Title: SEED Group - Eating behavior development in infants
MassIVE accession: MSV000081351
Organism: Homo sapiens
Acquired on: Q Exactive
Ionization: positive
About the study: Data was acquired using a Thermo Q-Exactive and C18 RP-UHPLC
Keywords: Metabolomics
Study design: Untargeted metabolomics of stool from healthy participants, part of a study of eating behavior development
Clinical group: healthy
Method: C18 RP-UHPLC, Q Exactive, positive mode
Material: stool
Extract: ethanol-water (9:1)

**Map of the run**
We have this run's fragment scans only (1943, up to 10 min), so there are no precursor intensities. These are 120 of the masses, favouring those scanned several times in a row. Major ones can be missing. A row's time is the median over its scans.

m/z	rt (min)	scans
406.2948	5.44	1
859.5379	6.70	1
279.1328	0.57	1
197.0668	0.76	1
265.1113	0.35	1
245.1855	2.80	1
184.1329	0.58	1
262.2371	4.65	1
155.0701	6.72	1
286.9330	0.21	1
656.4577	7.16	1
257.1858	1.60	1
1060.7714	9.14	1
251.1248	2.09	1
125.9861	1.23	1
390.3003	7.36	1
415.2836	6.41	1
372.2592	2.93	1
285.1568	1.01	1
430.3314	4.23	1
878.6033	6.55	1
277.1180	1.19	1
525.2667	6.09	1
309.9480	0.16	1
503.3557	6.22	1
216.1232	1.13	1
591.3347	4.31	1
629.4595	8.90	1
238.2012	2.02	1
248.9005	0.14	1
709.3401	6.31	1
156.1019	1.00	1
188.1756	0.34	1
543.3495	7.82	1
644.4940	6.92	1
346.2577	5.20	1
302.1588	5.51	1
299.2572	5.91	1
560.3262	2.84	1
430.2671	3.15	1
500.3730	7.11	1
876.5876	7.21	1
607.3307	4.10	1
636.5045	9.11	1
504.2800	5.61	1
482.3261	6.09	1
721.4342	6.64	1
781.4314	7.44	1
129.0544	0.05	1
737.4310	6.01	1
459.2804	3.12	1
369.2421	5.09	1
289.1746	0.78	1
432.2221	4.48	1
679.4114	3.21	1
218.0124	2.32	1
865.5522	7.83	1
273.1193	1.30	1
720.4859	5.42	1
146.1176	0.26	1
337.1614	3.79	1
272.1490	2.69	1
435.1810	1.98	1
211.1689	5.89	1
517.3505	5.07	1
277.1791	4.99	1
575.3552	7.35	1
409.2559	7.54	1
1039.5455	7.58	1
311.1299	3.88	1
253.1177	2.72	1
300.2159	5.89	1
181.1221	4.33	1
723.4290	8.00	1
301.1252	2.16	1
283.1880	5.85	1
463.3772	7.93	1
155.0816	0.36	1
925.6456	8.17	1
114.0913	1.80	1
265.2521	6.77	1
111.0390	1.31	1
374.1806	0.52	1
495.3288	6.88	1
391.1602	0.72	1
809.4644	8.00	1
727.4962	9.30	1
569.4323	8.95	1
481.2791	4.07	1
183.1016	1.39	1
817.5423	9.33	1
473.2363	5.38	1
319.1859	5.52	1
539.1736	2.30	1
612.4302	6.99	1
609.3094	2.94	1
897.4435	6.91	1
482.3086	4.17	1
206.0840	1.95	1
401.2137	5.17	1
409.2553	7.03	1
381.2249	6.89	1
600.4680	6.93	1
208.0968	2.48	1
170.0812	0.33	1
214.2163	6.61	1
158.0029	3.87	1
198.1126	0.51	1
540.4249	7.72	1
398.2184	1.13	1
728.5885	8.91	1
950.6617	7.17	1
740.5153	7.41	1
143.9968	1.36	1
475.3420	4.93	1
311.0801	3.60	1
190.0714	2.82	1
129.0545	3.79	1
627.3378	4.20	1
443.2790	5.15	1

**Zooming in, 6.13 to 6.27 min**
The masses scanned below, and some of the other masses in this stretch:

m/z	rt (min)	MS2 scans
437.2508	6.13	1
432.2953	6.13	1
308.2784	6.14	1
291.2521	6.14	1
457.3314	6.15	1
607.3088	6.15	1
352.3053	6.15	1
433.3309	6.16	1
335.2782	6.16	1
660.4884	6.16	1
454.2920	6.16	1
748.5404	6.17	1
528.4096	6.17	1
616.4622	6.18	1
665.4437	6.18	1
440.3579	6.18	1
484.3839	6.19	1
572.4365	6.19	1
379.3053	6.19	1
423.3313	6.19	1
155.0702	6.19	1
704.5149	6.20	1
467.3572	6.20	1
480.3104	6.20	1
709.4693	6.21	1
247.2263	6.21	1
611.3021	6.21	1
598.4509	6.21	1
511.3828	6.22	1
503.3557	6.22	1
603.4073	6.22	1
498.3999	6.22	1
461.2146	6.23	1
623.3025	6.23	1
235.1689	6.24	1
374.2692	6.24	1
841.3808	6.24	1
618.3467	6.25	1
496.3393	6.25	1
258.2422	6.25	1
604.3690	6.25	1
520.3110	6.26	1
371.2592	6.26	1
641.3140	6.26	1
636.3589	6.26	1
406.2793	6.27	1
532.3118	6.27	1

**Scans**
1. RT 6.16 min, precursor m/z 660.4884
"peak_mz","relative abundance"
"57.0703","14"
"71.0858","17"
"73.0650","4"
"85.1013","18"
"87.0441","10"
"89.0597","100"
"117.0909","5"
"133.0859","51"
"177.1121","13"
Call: Fragment formulas: 177.1121 C8H17O4+, 133.0859 C6H13O3+, 89.0597 C4H9O2+, 85.1013 C6H13+, 71.0858 C5H11+, 57.0703 C4H9+. [M+NH4]+ of C32H66O12; a weak lead is CCCCCCCCCCOCCOCCOCCOCCOCCOCCOCCOCCOCCOCCOCCO or something close to it. Class: Organooxygen compounds.

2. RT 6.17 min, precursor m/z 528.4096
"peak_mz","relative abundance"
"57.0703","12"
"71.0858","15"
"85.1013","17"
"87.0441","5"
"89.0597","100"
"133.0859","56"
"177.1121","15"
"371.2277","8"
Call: Peaks explained: 133.0859 C6H13O3+, 89.0597 C4H9O2+. Likely CCCCCCCCCCOCCOCCOCCOCCOCCOCCOCCOCCO or a close isomer (C26H54O9, [M+NH4]+). Class: Organooxygen compounds.

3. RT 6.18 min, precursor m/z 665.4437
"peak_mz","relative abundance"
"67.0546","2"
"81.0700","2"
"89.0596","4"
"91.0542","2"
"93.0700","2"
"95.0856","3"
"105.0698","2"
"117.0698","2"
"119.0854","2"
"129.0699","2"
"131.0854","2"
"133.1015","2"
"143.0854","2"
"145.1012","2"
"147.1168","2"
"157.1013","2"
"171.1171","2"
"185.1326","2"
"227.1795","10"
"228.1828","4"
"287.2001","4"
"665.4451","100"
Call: Appears at about the same time as scan 1, and together they fit one molecule, C32H66O12, as [M+NH4]+ there and [M+Na]+ here. [M+Na]+ of C32H66O12; a weak lead is CCCCCCCCCCOCCOCCOCCOCCOCCOCCOCCOCCOCCOCCOCCO or something close to it. Class: Organooxygen compounds. This ion alone may not settle the call.

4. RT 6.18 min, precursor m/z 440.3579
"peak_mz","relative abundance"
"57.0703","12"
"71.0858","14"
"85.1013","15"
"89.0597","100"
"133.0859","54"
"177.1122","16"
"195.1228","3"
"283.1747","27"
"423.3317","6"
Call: Peaks explained: 283.1747 C12H27O7+, 133.0859 C6H13O3+, 89.0597 C4H9O2+. [M+NH4]+ of C22H46O7; a weak lead is CCCCCCCCCCOCCOCCOCCOCCOCCOCCO or something close to it. Class: Organooxygen compounds.

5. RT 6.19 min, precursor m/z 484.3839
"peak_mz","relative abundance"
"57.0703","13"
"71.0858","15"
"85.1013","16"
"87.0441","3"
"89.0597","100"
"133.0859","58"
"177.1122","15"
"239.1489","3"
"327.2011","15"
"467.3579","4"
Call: Fragment formulas: 133.0859 C6H13O3+, 89.0597 C4H9O2+. [M+NH4]+ of C24H50O8; a weak lead is CCCCCCCCCCOCCOCCOCCOCCOCCOCCOCCO or something close to it. Class: Organooxygen compounds.

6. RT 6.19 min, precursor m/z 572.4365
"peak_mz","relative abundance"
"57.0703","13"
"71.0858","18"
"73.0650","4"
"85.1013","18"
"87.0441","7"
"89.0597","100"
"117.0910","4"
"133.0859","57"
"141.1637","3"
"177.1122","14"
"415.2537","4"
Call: Peaks explained: 133.0859 C6H13O3+, 89.0597 C4H9O2+, 85.1013 C6H13+. [M+NH4]+ of C28H58O10; a weak lead is CCCCCCCCCCOCCOCCOCCOCCOCCOCCOCCOCCOCCO or something close to it. Class: Organooxygen compounds.

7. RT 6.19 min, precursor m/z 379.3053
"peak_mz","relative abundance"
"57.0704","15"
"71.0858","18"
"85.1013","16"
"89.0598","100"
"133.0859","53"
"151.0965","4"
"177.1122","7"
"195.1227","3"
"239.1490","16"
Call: Assigned ions: 239.1490 C10H23O6+, 133.0859 C6H13O3+, 89.0598 C4H9O2+, 85.1013 C6H13+, 71.0858 C5H11+, 57.0704 C4H9+. [M+H]+ of C20H42O6; a weak lead is 2-[2-[2-[2-(2-decoxyethoxy)ethoxy]ethoxy]ethoxy]ethanol, CCCCCCCCCCOCCOCCOCCOCCOCCO or something close to it. Class: Organooxygen compounds.

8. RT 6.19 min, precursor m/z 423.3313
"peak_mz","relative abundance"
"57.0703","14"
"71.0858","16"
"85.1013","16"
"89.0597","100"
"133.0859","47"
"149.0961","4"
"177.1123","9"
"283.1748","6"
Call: Elutes with scan 4, and the two masses fit one molecule, C22H46O7, as [M+NH4]+ there and [M+H]+ here. Assigned ions: 133.0859 C6H13O3+, 89.0597 C4H9O2+, 85.1013 C6H13+. [M+H]+ of C22H46O7; a weak lead is CCCCCCCCCCOCCOCCOCCOCCOCCOCCO or something close to it. Class: Organooxygen compounds.

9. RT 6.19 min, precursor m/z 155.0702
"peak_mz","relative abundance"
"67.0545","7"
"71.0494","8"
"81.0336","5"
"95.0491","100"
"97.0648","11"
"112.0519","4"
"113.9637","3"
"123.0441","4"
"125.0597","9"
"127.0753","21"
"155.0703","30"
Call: Peaks explained: 127.0753 C7H11O2+, 125.0597 C7H9O2+, 97.0648 C6H9O+, 95.0491 C6H7O+, 71.0494 C4H7O+, 67.0545 C5H7+. The ion is C8H11O3+.

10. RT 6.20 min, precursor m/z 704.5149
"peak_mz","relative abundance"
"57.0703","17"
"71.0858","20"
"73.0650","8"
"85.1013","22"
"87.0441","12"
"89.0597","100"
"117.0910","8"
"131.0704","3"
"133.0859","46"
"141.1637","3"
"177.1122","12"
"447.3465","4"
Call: Fragments: 133.0859 C6H13O3+, 89.0597 C4H9O2+, 85.1013 C6H13+, 71.0858 C5H11+. [M+NH4]+ of C34H70O13; a weak lead is CCCCCCCCCCOCCOCCOCCOCCOCCOCCOCCOCCOCCOCCOCCOCCO or something close to it. Class: Organooxygen compounds.

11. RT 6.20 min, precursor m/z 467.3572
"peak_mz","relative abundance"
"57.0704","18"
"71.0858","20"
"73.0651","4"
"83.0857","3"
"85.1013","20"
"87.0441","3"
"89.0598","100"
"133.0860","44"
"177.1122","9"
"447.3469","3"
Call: Elutes with scan 5, and together they fit one molecule, C24H50O8, as [M+NH4]+ there and [M+H]+ here. Fragments: 133.0860 C6H13O3+, 89.0598 C4H9O2+, 71.0858 C5H11+. [M+H]+ of C24H50O8; a weak lead is CCCCCCCCCCOCCOCCOCCOCCOCCOCCOCCO or something close to it. Class: Organooxygen compounds.

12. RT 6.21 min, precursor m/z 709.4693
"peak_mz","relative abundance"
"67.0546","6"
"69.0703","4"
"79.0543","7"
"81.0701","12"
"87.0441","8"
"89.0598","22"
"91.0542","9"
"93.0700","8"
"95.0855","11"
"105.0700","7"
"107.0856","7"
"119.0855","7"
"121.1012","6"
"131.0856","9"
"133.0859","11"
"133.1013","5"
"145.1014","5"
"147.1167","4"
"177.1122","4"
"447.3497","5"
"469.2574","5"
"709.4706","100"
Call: Comes out with scan 10, and the two masses fit one molecule, C34H70O13, as [M+NH4]+ there and [M+Na]+ here. The ion is then C34H70NaO13+.

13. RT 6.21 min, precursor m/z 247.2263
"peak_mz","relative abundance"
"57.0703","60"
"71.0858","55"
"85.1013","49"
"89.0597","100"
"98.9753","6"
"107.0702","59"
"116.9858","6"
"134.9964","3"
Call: Fragment formulas: 107.0702 C4H11O3+, 71.0858 C5H11+, 57.0703 C4H9+. [M+H]+ of C14H30O3; a weak lead is 2-(2-decoxyethoxy)ethanol, CCCCCCCCCCOCCOCCO or something close to it. Class: Organooxygen compounds.

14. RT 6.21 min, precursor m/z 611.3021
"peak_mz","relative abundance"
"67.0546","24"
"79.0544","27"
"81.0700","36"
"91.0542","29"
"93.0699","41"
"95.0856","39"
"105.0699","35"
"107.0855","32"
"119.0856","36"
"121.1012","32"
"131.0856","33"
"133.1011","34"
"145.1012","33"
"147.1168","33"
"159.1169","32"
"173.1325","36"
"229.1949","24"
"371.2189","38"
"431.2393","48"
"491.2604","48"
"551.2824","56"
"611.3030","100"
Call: Mass differences fit C2H4O2 to 551.2824, C6H12O6 to 431.2393. By mass alone: 173.1325 C13H17+, 119.0856 C9H11+, 95.0856 C7H11+, 93.0699 C7H9+, 81.0700 C6H9+. Ranked ion formulas (unconfirmed): C26H47N2O14+ 0.17.

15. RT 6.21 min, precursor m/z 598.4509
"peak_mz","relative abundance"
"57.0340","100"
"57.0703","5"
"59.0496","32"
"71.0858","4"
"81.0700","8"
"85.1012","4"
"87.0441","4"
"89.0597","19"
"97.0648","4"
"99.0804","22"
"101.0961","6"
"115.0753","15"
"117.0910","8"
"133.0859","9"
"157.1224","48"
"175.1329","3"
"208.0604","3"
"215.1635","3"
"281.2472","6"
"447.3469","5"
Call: Fragments: 157.1224 C9H17O2+, 99.0804 C6H11O+, 59.0496 C3H7O+, 57.0340 C3H5O+. Ion C30H64NO10+, likely [M+NH4]+ of C30H60O10; structure open. Class: Organooxygen compounds.
Structure candidates for C30H60O10 [M+NH4]+, most likely first:
  C=CCOCC(C)OCC(C)OCC(C)OCC(C)OCC(C)OCC(C)OCC(C)OCC(C)OCC(C)O (in silico) (18%)
  C=CCOC(C)COC(C)COC(C)COC(C)COC(C)COC(C)COC(C)COC(C)COC(C)CO (in silico) (5%)
  something else (77%)

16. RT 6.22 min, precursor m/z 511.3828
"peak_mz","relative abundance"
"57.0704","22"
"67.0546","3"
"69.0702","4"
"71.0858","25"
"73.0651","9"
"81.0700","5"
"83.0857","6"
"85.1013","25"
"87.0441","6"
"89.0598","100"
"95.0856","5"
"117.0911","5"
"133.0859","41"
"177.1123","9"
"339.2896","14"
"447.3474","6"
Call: Comes out with scan 2, and the two masses fit one molecule, C26H54O9, as [M+NH4]+ there and [M+H]+ here. The ion is then C26H55O9+.
Structure candidates for C26H54O9 [M+H]+, most likely first:
  CCCCCCCCCCOCCOCCOCCOCCOCCOCCOCCOCCO (43%)
  something else (57%)

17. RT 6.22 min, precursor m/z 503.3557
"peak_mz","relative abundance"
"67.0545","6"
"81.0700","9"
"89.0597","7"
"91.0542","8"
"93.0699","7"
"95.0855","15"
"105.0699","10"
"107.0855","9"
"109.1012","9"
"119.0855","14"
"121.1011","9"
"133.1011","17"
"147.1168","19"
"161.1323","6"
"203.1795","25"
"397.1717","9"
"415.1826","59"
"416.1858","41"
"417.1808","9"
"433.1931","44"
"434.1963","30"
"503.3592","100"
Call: By mass alone: 147.1168 C11H15+, 133.1011 C10H13+, 119.0855 C9H11+, 105.0699 C8H9+, 95.0855 C7H11+.

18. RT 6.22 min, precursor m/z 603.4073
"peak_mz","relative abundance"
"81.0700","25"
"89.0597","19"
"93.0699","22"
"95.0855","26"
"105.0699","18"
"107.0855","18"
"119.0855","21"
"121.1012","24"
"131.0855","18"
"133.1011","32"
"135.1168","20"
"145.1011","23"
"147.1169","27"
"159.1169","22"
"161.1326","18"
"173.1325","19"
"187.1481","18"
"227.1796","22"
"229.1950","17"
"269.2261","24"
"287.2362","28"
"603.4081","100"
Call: Comes out with scan 15, and together they fit one molecule, C30H60O10, as [M+NH4]+ there and [M+Na]+ here. Without that clue: By mass alone: 147.1169 C11H15+, 145.1011 C11H13+, 133.1011 C10H13+, 95.0855 C7H11+, 81.0700 C6H9+. Ranked ion formulas (unconfirmed): C32H59O10+ 0.25.

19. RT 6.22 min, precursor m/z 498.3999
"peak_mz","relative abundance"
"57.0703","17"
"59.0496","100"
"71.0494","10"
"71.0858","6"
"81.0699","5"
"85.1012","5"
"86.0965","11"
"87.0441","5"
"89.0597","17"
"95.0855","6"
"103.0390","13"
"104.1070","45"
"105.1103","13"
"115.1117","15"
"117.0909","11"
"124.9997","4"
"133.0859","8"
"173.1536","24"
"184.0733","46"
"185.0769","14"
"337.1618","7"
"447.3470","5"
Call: By mass alone: 104.1070 C5H14NO+, 103.0390 C4H7O3+, 89.0597 C4H9O2+, 59.0496 C3H7O+, 57.0703 C4H9+. Possible markers: 104.1070 (choline), 89.0597 (polyethylene glycol unit).

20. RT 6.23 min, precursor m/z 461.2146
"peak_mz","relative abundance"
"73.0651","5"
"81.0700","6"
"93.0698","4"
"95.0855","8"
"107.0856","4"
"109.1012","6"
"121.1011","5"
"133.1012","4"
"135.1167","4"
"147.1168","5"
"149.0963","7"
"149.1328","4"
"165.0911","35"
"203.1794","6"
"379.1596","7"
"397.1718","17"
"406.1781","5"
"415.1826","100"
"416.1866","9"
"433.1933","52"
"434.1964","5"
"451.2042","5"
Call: By mass alone: 149.0963 C10H13O+, 109.1012 C8H13+, 95.0855 C7H11+, 81.0700 C6H9+.

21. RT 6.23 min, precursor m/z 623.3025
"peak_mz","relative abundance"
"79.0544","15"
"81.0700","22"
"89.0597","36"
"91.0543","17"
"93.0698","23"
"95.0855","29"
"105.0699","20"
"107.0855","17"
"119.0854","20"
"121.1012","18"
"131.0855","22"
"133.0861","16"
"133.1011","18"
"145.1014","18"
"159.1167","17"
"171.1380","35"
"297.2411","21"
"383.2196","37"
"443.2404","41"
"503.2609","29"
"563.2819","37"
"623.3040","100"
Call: Mass differences fit C2H4O2 to 563.2819, C6H12O6 to 443.2404. By mass alone: 131.0855 C10H11+, 95.0855 C7H11+, 93.0698 C7H9+, 89.0597 C4H9O2+, 81.0700 C6H9+. Possible markers: 89.0597 (polyethylene glycol unit). Ranked ion formulas (unconfirmed): C27H47N2O14+ 0.16.

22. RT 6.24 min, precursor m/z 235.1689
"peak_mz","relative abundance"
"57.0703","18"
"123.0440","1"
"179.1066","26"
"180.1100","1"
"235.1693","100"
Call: Mass differences fit C4H8 to 179.1066. Peaks explained: 179.1066 C11H15O2+, 123.0440 C7H7O2+, 57.0703 C4H9+. [M+H]+ of C15H22O2, probably 3,5-Ditert-butyl-4-hydroxybenzaldehyde, CC(C)(C)c1cc(C=O)cc(C(C)(C)C)c1O.
Structure candidates for C15H22O2 [M+H]+, most likely first:
  3,5-Ditert-butyl-4-hydroxybenzaldehyde, CC(C)(C)c1cc(C=O)cc(C(C)(C)C)c1O (88%)
  3,5-Di-tert-butylsalicylaldehyde, CC(C)(C)c1cc(C=O)c(O)c(C(C)(C)C)c1 (6%)
  something else (6%)

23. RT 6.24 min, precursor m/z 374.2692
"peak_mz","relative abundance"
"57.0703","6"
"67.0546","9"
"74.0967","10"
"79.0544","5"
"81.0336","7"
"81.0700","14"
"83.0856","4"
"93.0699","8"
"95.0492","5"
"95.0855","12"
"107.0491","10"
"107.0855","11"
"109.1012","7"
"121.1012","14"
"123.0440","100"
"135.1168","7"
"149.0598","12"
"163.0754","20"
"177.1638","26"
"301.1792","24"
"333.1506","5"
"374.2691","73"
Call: Fragment formulas: 301.1792 C19H25O3+, 177.1638 C13H21+, 163.0754 C10H11O2+, 149.0598 C9H9O2+, 123.0440 C7H7O2+, 81.0700 C6H9+. Ion C23H36NO3+, likely [M+H]+ of C23H35NO3; structure open. Class: Phenols.
Structure candidates for C23H35NO3 [M+H]+, most likely first:
  CC(C)CNC(=O)C=CC=CCCCCCCCCc1ccc(O)c(O)c1 (in silico) (20%)
  something else (80%)

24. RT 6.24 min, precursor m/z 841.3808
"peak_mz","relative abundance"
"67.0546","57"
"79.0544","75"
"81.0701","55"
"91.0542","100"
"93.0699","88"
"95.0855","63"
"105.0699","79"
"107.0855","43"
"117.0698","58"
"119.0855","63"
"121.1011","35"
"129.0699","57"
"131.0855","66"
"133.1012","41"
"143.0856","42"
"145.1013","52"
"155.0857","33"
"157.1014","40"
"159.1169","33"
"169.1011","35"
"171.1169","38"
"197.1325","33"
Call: By mass alone: 131.0855 C10H11+, 105.0699 C8H9+, 93.0699 C7H9+, 91.0542 C7H7+, 79.0544 C6H7+. Possible markers: 91.0542 (benzyl or tropylium).

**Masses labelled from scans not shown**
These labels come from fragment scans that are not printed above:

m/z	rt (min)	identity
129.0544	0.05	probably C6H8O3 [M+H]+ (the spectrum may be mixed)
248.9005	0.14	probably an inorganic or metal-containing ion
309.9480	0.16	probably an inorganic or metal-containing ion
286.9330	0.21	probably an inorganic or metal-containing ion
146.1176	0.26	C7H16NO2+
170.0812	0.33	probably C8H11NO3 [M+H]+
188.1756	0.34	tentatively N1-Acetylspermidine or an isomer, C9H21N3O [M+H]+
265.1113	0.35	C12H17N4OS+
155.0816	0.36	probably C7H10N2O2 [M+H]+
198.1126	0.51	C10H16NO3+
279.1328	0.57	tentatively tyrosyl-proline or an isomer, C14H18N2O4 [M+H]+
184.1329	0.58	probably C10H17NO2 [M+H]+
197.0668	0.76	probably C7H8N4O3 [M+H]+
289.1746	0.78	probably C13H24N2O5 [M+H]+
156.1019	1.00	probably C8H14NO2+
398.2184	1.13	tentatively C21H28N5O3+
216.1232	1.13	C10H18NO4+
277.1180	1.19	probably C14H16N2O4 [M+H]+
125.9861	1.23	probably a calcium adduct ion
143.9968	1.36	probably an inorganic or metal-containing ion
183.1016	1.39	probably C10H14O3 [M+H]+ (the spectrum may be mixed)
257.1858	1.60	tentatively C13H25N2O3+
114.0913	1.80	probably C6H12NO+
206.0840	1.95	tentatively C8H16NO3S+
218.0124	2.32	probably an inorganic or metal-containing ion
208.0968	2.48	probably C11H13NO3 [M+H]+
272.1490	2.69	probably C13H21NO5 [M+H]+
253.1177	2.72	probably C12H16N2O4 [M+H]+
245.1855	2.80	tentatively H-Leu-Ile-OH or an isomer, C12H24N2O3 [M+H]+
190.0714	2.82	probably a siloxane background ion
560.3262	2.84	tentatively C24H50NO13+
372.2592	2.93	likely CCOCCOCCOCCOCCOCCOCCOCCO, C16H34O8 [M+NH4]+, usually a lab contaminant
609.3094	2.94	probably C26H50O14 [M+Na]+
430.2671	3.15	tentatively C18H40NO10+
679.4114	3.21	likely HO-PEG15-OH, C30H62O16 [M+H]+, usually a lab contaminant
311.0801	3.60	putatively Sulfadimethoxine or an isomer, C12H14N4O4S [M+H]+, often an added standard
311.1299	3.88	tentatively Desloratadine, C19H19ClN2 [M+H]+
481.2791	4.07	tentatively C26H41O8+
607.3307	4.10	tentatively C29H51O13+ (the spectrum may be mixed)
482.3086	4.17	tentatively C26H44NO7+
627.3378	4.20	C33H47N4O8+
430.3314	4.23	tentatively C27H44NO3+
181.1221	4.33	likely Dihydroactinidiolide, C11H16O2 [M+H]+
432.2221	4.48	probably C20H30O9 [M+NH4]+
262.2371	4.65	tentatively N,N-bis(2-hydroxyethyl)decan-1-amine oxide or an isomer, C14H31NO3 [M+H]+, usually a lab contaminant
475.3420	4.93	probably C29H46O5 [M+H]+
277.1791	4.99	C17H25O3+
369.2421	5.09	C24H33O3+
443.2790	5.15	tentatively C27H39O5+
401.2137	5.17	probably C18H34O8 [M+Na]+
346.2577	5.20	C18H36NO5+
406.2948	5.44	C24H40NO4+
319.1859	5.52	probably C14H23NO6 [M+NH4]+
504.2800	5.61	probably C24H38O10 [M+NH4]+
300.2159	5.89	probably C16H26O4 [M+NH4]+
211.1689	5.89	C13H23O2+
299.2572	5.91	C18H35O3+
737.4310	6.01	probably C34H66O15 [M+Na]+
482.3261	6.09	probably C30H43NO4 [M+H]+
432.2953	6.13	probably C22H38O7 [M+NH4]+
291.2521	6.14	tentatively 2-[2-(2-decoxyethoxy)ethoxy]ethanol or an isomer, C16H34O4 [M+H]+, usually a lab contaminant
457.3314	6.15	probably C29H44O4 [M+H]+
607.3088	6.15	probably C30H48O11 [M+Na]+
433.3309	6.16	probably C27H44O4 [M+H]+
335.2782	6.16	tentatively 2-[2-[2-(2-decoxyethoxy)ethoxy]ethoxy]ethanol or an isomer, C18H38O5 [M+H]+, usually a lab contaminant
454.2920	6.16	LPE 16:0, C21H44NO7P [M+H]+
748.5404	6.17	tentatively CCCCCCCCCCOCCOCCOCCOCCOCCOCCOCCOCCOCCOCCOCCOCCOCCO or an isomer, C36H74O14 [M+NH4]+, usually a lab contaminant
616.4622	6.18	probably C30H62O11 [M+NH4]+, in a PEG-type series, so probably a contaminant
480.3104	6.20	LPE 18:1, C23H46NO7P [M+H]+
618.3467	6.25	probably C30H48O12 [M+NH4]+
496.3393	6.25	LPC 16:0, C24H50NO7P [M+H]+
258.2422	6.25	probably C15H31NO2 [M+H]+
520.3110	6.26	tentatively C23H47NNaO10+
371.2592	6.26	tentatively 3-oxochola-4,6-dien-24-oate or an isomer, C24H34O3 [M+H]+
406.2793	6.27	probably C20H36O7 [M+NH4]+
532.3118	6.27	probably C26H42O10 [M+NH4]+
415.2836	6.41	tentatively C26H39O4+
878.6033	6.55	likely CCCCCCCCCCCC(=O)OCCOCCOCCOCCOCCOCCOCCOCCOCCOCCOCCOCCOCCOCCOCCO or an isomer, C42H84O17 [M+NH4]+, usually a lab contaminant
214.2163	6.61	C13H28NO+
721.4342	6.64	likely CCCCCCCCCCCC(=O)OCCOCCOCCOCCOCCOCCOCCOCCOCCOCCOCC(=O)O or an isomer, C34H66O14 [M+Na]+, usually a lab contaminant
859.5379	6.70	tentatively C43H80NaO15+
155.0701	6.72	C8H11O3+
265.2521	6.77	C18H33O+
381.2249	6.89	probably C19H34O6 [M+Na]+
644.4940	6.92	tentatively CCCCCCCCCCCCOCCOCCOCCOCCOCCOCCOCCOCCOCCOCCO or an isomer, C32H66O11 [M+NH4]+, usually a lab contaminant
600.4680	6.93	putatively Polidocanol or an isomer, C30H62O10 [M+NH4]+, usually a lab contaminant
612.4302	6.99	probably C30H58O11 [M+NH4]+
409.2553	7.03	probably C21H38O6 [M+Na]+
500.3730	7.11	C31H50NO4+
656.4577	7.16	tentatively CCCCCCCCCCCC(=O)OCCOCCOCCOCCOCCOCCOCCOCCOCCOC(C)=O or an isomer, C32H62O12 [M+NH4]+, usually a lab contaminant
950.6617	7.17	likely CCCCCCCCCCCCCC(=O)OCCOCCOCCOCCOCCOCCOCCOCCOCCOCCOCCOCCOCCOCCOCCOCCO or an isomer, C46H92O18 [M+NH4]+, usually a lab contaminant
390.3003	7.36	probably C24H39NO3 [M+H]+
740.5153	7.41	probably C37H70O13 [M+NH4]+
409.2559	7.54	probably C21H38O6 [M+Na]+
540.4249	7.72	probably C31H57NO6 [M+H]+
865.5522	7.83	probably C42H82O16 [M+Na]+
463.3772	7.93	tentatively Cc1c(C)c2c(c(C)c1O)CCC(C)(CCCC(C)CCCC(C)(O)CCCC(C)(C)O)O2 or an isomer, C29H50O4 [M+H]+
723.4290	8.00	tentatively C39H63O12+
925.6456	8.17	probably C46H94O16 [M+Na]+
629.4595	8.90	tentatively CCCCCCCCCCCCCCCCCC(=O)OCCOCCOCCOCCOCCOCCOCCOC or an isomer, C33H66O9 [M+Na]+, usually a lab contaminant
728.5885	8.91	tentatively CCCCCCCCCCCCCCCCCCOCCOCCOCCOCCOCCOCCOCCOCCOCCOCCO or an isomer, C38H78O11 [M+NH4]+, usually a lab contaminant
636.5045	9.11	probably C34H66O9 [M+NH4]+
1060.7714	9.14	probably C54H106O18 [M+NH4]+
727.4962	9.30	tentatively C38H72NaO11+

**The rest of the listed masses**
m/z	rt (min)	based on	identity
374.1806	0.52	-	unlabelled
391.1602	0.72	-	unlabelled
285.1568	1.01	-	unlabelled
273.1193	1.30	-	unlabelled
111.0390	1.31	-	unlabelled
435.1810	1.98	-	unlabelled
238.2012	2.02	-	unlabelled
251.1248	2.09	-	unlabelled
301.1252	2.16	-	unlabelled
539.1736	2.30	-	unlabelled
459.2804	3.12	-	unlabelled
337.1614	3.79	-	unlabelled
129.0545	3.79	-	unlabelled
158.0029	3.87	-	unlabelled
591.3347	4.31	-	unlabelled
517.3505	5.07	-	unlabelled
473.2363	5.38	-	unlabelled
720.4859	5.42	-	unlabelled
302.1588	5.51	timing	probably [M+H]+ of the molecule that gives 319.1859 (C14H23NO6)
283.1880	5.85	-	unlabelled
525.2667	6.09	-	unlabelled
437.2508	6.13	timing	probably [M+Na]+ of the molecule that gives 432.2953 (C22H38O7)
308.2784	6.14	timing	probably [M+NH4]+ of the molecule that gives 291.2521 (tentatively 2-[2-(2-decoxyethoxy)ethoxy]ethanol or an isomer), usually a lab contaminant
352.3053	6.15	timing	probably [M+NH4]+ of the molecule that gives 335.2782 (C18H38O5), usually a lab contaminant
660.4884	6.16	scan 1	tentatively CCCCCCCCCCOCCOCCOCCOCCOCCOCCOCCOCCOCCOCCOCCO or an isomer, C32H66O12 [M+NH4]+, usually a lab contaminant
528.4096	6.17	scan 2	likely CCCCCCCCCCOCCOCCOCCOCCOCCOCCOCCOCCO or an isomer, C26H54O9 [M+NH4]+, usually a lab contaminant
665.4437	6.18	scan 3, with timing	probably [M+Na]+ of the molecule that gives 660.4884 (tentatively CCCCCCCCCCOCCOCCOCCOCCOCCOCCOCCOCCOCCOCCOCCO or an isomer), usually a lab contaminant
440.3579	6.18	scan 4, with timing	probably [M+NH4]+ of the molecule that gives 423.3313 (tentatively CCCCCCCCCCOCCOCCOCCOCCOCCOCCO or an isomer), usually a lab contaminant
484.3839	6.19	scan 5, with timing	probably [M+NH4]+ of the molecule that gives 467.3572 (tentatively CCCCCCCCCCOCCOCCOCCOCCOCCOCCOCCO or an isomer), usually a lab contaminant
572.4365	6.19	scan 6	tentatively CCCCCCCCCCOCCOCCOCCOCCOCCOCCOCCOCCOCCO or an isomer, C28H58O10 [M+NH4]+, usually a lab contaminant
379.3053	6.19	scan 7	tentatively 2-[2-[2-[2-(2-decoxyethoxy)ethoxy]ethoxy]ethoxy]ethanol or an isomer, C20H42O6 [M+H]+, usually a lab contaminant
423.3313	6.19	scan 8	tentatively CCCCCCCCCCOCCOCCOCCOCCOCCOCCO or an isomer, C22H46O7 [M+H]+, usually a lab contaminant
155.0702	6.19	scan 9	C8H11O3+
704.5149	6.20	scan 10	tentatively CCCCCCCCCCOCCOCCOCCOCCOCCOCCOCCOCCOCCOCCOCCOCCO or an isomer, C34H70O13 [M+NH4]+, usually a lab contaminant
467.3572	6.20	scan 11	tentatively CCCCCCCCCCOCCOCCOCCOCCOCCOCCOCCO or an isomer, C24H50O8 [M+H]+, usually a lab contaminant
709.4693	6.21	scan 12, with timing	probably [M+Na]+ of the molecule that gives 704.5149 (C34H70O13), usually a lab contaminant
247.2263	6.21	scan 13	tentatively 2-(2-decoxyethoxy)ethanol or an isomer, C14H30O3 [M+H]+, usually a lab contaminant
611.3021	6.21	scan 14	unlabelled
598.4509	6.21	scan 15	probably C30H60O10 [M+NH4]+
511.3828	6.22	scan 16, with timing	probably [M+H]+ of the molecule that gives 528.4096 (likely CCCCCCCCCCOCCOCCOCCOCCOCCOCCOCCOCCO or an isomer), usually a lab contaminant
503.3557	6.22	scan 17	unlabelled
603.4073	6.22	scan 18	unlabelled
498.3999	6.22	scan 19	unlabelled
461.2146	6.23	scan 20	unlabelled
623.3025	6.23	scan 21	unlabelled
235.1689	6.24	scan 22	likely 3,5-Ditert-butyl-4-hydroxybenzaldehyde, C15H22O2 [M+H]+, usually a lab contaminant
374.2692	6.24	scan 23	probably C23H35NO3 [M+H]+
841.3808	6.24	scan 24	unlabelled
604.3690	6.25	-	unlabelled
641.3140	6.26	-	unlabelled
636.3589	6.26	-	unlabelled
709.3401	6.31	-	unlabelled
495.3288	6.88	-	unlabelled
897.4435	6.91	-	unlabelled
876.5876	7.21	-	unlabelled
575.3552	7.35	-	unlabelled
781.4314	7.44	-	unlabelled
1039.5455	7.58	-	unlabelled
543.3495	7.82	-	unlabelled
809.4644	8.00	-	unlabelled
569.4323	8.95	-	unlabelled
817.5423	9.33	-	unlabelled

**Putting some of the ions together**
- At 5.52 min, 2 masses probably come from one molecule, C14H23NO6: 319.1859 [M+NH4]+ and 302.1588 [M+H]+.
- At 6.13 min, 2 masses probably come from one molecule, C22H38O7: 432.2953 [M+NH4]+ and 437.2508 [M+Na]+.
- At 6.14 min, 2 masses probably come from one molecule, tentatively 2-[2-(2-decoxyethoxy)ethoxy]ethanol or an isomer (C16H34O4), usually a lab contaminant: 291.2521 [M+H]+ and 308.2784 [M+NH4]+.
- At 6.16 min, 2 masses probably come from one molecule, tentatively 2-[2-[2-(2-decoxyethoxy)ethoxy]ethoxy]ethanol or an isomer (C18H38O5), usually a lab contaminant: 335.2782 [M+H]+ and 352.3053 [M+NH4]+.
- At 6.16 min, 2 masses probably come from one molecule, tentatively CCCCCCCCCCOCCOCCOCCOCCOCCOCCOCCOCCOCCOCCOCCO or an isomer (C32H66O12), usually a lab contaminant: 660.4884 [M+NH4]+ and 665.4437 [M+Na]+.
- At 6.17 min, 2 masses probably come from one molecule, likely CCCCCCCCCCOCCOCCOCCOCCOCCOCCOCCOCCO or an isomer (C26H54O9), usually a lab contaminant: 528.4096 [M+NH4]+ and 511.3828 [M+H]+.
- At 6.19 min, 2 masses probably come from one molecule, tentatively CCCCCCCCCCOCCOCCOCCOCCOCCOCCO or an isomer (C22H46O7), usually a lab contaminant: 423.3313 [M+H]+ and 440.3579 [M+NH4]+.
- At 6.20 min, 2 masses probably come from one molecule, tentatively CCCCCCCCCCOCCOCCOCCOCCOCCOCCOCCOCCOCCOCCOCCOCCO or an isomer (C34H70O13), usually a lab contaminant: 704.5149 [M+NH4]+ and 709.4693 [M+Na]+.
- At 6.20 min, 2 masses probably come from one molecule, tentatively CCCCCCCCCCOCCOCCOCCOCCOCCOCCOCCO or an isomer (C24H50O8), usually a lab contaminant: 467.3572 [M+H]+ and 484.3839 [M+NH4]+.